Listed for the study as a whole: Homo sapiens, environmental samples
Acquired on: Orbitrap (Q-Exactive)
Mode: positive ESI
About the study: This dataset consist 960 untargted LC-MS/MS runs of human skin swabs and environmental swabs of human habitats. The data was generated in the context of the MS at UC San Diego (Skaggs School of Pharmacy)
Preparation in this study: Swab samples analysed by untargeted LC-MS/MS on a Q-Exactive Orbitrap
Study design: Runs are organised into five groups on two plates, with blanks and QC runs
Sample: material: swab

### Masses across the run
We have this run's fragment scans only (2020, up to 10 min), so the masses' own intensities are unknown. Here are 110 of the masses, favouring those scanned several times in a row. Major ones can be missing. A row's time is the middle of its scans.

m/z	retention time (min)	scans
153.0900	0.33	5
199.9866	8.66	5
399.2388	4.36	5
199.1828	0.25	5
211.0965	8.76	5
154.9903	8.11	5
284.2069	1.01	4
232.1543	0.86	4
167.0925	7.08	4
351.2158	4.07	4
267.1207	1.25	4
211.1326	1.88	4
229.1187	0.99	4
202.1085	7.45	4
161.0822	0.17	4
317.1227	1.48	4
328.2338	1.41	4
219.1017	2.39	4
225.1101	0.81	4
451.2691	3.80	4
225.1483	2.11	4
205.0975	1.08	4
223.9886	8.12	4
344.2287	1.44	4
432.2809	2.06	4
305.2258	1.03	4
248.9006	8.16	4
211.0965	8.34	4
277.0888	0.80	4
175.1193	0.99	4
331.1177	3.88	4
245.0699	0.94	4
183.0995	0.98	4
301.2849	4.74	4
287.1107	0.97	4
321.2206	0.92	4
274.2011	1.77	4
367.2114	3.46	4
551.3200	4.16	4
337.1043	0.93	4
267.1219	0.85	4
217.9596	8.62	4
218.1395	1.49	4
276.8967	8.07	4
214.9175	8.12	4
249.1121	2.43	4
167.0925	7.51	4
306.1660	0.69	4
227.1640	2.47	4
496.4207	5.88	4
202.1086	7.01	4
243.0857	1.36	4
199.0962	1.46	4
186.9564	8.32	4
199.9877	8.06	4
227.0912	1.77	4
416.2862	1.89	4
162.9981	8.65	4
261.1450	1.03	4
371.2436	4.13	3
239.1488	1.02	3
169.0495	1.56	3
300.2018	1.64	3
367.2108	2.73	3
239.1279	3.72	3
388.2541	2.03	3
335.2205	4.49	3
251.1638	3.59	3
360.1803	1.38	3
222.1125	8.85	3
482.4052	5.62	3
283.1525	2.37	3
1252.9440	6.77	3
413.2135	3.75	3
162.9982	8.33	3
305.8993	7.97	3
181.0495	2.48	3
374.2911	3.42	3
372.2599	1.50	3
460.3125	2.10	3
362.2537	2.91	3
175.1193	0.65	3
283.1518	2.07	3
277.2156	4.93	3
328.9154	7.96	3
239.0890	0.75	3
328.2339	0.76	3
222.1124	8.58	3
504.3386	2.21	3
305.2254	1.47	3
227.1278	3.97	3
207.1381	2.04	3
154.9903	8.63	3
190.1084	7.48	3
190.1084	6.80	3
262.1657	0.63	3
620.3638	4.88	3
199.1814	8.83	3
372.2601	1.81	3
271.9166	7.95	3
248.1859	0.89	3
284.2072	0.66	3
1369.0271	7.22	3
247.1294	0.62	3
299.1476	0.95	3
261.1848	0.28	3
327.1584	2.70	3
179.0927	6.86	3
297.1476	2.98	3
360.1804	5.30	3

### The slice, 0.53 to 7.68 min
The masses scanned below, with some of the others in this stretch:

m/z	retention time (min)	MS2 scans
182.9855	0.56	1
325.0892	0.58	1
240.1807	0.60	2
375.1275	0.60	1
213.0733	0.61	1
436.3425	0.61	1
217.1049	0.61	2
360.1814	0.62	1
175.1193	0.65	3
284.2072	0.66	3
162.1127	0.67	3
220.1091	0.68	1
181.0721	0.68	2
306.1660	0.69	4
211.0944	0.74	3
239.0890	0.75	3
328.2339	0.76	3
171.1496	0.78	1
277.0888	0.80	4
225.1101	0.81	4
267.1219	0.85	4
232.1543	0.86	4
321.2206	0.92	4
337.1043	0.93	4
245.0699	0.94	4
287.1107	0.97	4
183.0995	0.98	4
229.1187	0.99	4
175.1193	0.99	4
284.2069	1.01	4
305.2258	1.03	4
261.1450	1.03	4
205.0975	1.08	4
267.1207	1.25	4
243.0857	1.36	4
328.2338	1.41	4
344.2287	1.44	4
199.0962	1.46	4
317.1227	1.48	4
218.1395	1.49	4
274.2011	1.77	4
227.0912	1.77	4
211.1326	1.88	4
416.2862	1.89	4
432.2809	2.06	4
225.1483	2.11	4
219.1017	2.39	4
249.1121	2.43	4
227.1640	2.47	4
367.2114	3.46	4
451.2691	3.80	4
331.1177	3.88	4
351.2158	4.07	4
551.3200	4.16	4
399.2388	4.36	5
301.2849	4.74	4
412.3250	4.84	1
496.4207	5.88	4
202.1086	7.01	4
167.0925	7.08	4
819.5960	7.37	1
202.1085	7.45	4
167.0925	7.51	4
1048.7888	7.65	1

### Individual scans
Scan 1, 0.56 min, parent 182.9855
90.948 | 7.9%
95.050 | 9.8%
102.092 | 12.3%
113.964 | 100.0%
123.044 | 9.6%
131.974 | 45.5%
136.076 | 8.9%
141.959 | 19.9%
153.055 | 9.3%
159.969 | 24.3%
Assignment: Likely iron adduct ion: FeC5H7N2O2+. This scan alone may not settle the call.

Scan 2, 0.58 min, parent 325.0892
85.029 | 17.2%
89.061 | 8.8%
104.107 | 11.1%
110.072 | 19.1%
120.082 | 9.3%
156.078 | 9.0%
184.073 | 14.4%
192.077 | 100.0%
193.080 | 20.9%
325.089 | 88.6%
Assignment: Tentative composition C13H18NaO8+. This scan alone may not settle the call.
Peaks:
m/z 325.089 C13H18NaO8+ (precursor)
m/z 85.029 C4H5O2+

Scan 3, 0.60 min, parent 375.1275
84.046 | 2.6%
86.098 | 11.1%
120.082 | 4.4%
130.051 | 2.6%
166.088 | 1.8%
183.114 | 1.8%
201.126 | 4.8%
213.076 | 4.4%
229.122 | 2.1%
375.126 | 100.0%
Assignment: C15H20N4NaO6+; most likely C15H20N4O6 as [M+Na]+. No structure assigned. Another ion of the same compound would help confirm this.
Peaks:
m/z 375.126 C15H20N4NaO6+ (precursor)
m/z 229.122 C13H15N3O+•
m/z 213.076 C10H13O5+
m/z 201.126 C12H15N3+•
m/z 130.051 C6H7N2Na+•

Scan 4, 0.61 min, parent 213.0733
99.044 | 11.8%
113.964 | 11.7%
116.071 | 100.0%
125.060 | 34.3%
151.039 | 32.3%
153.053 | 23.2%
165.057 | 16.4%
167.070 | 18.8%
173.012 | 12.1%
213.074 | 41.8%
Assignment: Tentative composition C8H14NaO5+. Another ion of the same compound would help confirm this.

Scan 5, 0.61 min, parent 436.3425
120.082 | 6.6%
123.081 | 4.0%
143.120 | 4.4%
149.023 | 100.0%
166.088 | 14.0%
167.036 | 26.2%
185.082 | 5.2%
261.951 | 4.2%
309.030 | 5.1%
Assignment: Tentative composition C26H46NO4+.
Possible structures for C26H42O4 [M+NH4]+ (probability):
Dinonyl phthalate, CCCCCCCCCOC(=O)c1ccccc1C(=O)OCCCCCCCCC: 0.13
2-octadecoxycarbonylbenzoic acid, CCCCCCCCCCCCCCCCCCOC(=O)c1ccccc1C(=O)O: 0.08
Octyl decyl phthalate, CCCCCCCCCCOC(=O)c1ccccc1C(=O)OCCCCCCCC: 0.06
not listed: 0.73
Peaks:
m/z 149.023 C8H5O3+

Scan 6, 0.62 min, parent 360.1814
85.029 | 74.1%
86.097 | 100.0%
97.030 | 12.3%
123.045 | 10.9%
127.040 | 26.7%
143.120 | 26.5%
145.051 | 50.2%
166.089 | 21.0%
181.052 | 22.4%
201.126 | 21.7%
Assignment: Tentative composition C20H26NO5+. This scan alone may not settle the call.
Peaks:
m/z 181.052 C12H7NO+•
m/z 123.045 C7H7O2+
m/z 85.029 C4H5O2+

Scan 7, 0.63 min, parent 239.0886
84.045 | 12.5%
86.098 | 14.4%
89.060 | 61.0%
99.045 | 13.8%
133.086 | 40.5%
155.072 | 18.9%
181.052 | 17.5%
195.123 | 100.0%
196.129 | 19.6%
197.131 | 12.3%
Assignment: Fragments with one fitting formula: 133.086 C6H13O3+, 89.060 C4H9O2+. Commonly read as 133.086 (polyethylene glycol unit), 89.060 (polyethylene glycol unit), though other structures fit. Formula: undetermined. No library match.

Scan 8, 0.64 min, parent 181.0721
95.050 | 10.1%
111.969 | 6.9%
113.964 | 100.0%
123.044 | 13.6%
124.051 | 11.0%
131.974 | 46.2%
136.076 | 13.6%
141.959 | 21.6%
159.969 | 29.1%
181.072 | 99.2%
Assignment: Tentative composition C7H9N4O2+. Much of the strong signal is not assigned to this ion.

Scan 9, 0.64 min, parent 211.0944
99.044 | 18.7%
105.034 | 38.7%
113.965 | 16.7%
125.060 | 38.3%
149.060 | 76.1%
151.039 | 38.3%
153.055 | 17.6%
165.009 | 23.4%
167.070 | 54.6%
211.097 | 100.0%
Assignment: Fragments with one fitting formula: 153.055 C8H9O3+, 99.044 C5H7O2+. Formula: undetermined. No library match.

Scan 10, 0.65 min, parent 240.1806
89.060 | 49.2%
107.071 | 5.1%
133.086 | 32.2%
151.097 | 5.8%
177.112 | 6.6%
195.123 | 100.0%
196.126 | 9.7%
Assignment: [M+NH4]+ of C10H22O5, probably 3,6,9,12-Tetraoxatetradecan-1-ol, CCOCCOCCOCCOCCO.
Possible structures for C10H22O5 [M+NH4]+ (probability):
3,6,9,12-Tetraoxatetradecan-1-ol, CCOCCOCCOCCOCCO: 0.72
not listed: 0.28
Peaks:
m/z 195.123 C8H19O5+
m/z 177.112 C8H17O4+
m/z 151.097 C6H15O4+
m/z 107.071 C4H11O3+
m/z 89.060 C4H9O2+

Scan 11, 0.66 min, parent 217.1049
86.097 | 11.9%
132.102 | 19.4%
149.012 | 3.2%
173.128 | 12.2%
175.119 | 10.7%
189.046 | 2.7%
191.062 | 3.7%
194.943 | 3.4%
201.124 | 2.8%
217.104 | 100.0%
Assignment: Fragments with one fitting formula: 86.097 C5H12N+. Commonly read as 86.097 (leucine or isoleucine immonium), though other structures fit. Formula: undetermined. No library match.

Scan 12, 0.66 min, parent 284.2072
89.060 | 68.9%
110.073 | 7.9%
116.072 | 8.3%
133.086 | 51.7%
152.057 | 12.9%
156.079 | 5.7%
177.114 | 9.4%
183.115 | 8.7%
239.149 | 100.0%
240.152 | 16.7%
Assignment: C12H30NO6+; most likely C12H26O6 as [M+NH4]+. No structure assigned. This scan alone may not settle the call.
Peaks:
m/z 239.149 C10H23O6+
m/z 133.086 C6H13O3+
m/z 89.060 C4H9O2+

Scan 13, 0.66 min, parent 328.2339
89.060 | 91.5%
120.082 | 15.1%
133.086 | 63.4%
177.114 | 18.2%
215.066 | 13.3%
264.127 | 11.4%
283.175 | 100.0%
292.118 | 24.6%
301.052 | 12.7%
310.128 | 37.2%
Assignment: Tentatively CCOCCOCCOCCOCCOCCOCCO (C14H30O7, [M+NH4]+). Class: Organooxygen compounds. This scan alone may not settle the call.
Possible structures for C14H30O7 [M+NH4]+ (probability):
CCOCCOCCOCCOCCOCCOCCO: 0.54
not listed: 0.46
Peaks:
m/z 283.175 C12H27O7+
m/z 177.114 C11H15NO+•
m/z 133.086 C6H13O3+
m/z 89.060 C4H9O2+

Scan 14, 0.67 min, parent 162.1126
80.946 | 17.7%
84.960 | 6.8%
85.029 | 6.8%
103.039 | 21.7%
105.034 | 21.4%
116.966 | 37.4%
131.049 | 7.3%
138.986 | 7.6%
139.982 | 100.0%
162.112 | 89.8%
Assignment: Ion formula C7H16NO3+; adduct and structure open. Much of the strong signal is not assigned to this ion.

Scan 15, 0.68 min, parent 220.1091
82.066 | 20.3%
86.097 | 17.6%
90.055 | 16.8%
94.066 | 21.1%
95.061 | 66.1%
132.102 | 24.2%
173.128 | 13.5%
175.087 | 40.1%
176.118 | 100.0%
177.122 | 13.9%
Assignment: C11H14N3O2+; most likely C11H13N3O2 as [M+H]+. No structure assigned.
Peaks:
m/z 176.118 C10H14N3+
m/z 175.087 C10H11N2O+
m/z 95.061 C5H7N2+
m/z 94.066 C6H8N+
m/z 90.055 C3H8NO2+
m/z 82.066 C5H8N+

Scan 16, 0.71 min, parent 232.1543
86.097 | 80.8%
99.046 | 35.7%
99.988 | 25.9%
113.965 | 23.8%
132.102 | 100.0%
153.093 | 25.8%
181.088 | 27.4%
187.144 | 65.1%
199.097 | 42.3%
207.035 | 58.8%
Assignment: Tentative composition C11H22NO4+. Much of the strong signal is not assigned to this ion.

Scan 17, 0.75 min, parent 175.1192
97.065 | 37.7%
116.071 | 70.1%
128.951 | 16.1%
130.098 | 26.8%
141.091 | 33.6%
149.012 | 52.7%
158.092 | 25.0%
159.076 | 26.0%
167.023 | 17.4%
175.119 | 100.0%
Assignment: Likely Arginine, NC(N)=NCCCC(N)C(=O)O or a close isomer (C6H14N4O2, [M+H]+).

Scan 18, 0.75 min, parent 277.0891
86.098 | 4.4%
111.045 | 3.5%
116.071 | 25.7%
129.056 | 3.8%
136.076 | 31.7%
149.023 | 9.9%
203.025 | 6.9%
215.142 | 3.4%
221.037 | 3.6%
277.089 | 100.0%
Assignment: Fragments with one fitting formula: 116.071 C5H10NO2+. Formula: undetermined. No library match.

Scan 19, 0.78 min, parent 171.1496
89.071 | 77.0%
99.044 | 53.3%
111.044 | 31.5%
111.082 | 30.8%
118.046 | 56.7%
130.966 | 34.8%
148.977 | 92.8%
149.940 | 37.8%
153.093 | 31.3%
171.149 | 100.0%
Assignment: Tentative composition C9H19N2O+. This scan alone may not settle the call. Much of the strong signal is not assigned to this ion.

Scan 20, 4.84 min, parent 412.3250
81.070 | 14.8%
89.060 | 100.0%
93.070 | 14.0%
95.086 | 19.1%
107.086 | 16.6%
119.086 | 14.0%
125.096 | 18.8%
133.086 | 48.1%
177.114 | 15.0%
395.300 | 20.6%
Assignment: Losses from the precursor: NH3 to 395.300. Fragments with one fitting formula: 133.086 C6H13O3+, 119.086 C9H11+, 107.086 C8H11+, 95.086 C7H11+, 93.070 C7H9+, 89.060 C4H9O2+, 81.070 C6H9+. Commonly read as 133.086 (polyethylene glycol unit), 89.060 (polyethylene glycol unit), though other structures fit. Formula: undetermined. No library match.

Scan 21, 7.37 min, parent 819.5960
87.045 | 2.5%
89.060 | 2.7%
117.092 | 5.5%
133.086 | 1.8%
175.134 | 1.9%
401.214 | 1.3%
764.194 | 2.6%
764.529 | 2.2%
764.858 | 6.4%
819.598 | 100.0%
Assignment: Fragments with one fitting formula: 133.086 C6H13O3+, 117.092 C6H13O2+, 89.060 C4H9O2+. Commonly read as 133.086 (polyethylene glycol unit), 89.060 (polyethylene glycol unit), though other structures fit. Formula: undetermined. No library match.

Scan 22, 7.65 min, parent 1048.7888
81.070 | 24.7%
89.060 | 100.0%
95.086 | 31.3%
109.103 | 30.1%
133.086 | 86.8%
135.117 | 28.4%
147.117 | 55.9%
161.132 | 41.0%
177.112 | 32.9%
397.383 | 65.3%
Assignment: Fragments with one fitting formula: 161.132 C12H17+, 147.117 C11H15+, 135.117 C10H15+, 133.086 C6H13O3+, 95.086 C7H11+, 89.060 C4H9O2+, 81.070 C6H9+. Commonly read as 133.086 (polyethylene glycol unit), 89.060 (polyethylene glycol unit), though other structures fit. Formula: undetermined. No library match.

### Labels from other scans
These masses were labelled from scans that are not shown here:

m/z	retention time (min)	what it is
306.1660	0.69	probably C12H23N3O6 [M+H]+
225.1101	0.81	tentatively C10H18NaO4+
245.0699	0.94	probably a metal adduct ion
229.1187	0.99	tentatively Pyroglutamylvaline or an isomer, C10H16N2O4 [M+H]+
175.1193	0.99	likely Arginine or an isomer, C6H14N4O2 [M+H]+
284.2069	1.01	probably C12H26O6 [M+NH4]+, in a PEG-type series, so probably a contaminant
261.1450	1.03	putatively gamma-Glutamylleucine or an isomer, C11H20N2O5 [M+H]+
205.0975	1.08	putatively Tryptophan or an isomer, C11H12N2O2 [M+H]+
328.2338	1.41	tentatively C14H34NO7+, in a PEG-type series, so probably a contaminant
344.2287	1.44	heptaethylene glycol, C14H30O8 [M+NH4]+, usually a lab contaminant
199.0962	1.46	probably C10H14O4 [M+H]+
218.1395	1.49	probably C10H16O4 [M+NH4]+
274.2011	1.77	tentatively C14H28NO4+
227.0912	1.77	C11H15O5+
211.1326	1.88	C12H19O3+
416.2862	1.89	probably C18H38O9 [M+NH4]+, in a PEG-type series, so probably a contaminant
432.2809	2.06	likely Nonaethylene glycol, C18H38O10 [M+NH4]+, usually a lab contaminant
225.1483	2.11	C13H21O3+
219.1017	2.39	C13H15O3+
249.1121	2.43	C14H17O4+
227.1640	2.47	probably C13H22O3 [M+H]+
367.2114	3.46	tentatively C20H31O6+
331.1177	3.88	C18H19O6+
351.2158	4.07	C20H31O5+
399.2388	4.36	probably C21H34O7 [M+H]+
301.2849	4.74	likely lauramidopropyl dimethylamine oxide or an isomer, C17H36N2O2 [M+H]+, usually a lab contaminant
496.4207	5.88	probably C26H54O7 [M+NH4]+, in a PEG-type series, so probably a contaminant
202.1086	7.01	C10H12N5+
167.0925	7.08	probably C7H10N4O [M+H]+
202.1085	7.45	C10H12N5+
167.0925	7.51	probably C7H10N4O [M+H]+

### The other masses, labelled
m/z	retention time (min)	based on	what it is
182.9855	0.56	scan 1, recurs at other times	probably an iron adduct ion (perhaps background, or a peak's tail)
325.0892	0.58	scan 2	tentatively C13H18NaO8+
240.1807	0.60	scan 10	likely 3,6,9,12-Tetraoxatetradecan-1-ol, C10H22O5 [M+NH4]+, usually a lab contaminant
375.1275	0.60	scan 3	probably C15H20N4O6 [M+Na]+
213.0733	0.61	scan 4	tentatively C8H14NaO5+
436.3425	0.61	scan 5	tentatively C26H46NO4+
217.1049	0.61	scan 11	unknown
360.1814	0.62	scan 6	tentatively C20H26NO5+
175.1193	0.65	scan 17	likely Arginine or an isomer, C6H14N4O2 [M+H]+
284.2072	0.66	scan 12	probably C12H26O6 [M+NH4]+, in a PEG-type series, so probably a contaminant
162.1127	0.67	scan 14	probably C7H16NO3+ (the spectrum may be mixed)
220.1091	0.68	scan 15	probably C11H13N3O2 [M+H]+
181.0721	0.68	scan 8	tentatively C7H9N4O2+ (the spectrum may be mixed)
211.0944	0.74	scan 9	unknown
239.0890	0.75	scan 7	unknown
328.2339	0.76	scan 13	tentatively CCOCCOCCOCCOCCOCCOCCO, C14H30O7 [M+NH4]+, usually a lab contaminant
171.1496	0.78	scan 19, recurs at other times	tentatively C9H19N2O+ (the spectrum may be mixed) (perhaps background, or a peak's tail)
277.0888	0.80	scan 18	unknown
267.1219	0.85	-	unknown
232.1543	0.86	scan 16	tentatively C11H22NO4+ (the spectrum may be mixed)
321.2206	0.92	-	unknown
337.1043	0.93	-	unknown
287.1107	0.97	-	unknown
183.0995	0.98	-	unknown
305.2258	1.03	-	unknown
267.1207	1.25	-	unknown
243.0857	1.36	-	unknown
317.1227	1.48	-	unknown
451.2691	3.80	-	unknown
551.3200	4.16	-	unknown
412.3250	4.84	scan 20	unknown
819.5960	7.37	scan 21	unknown
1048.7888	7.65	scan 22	unknown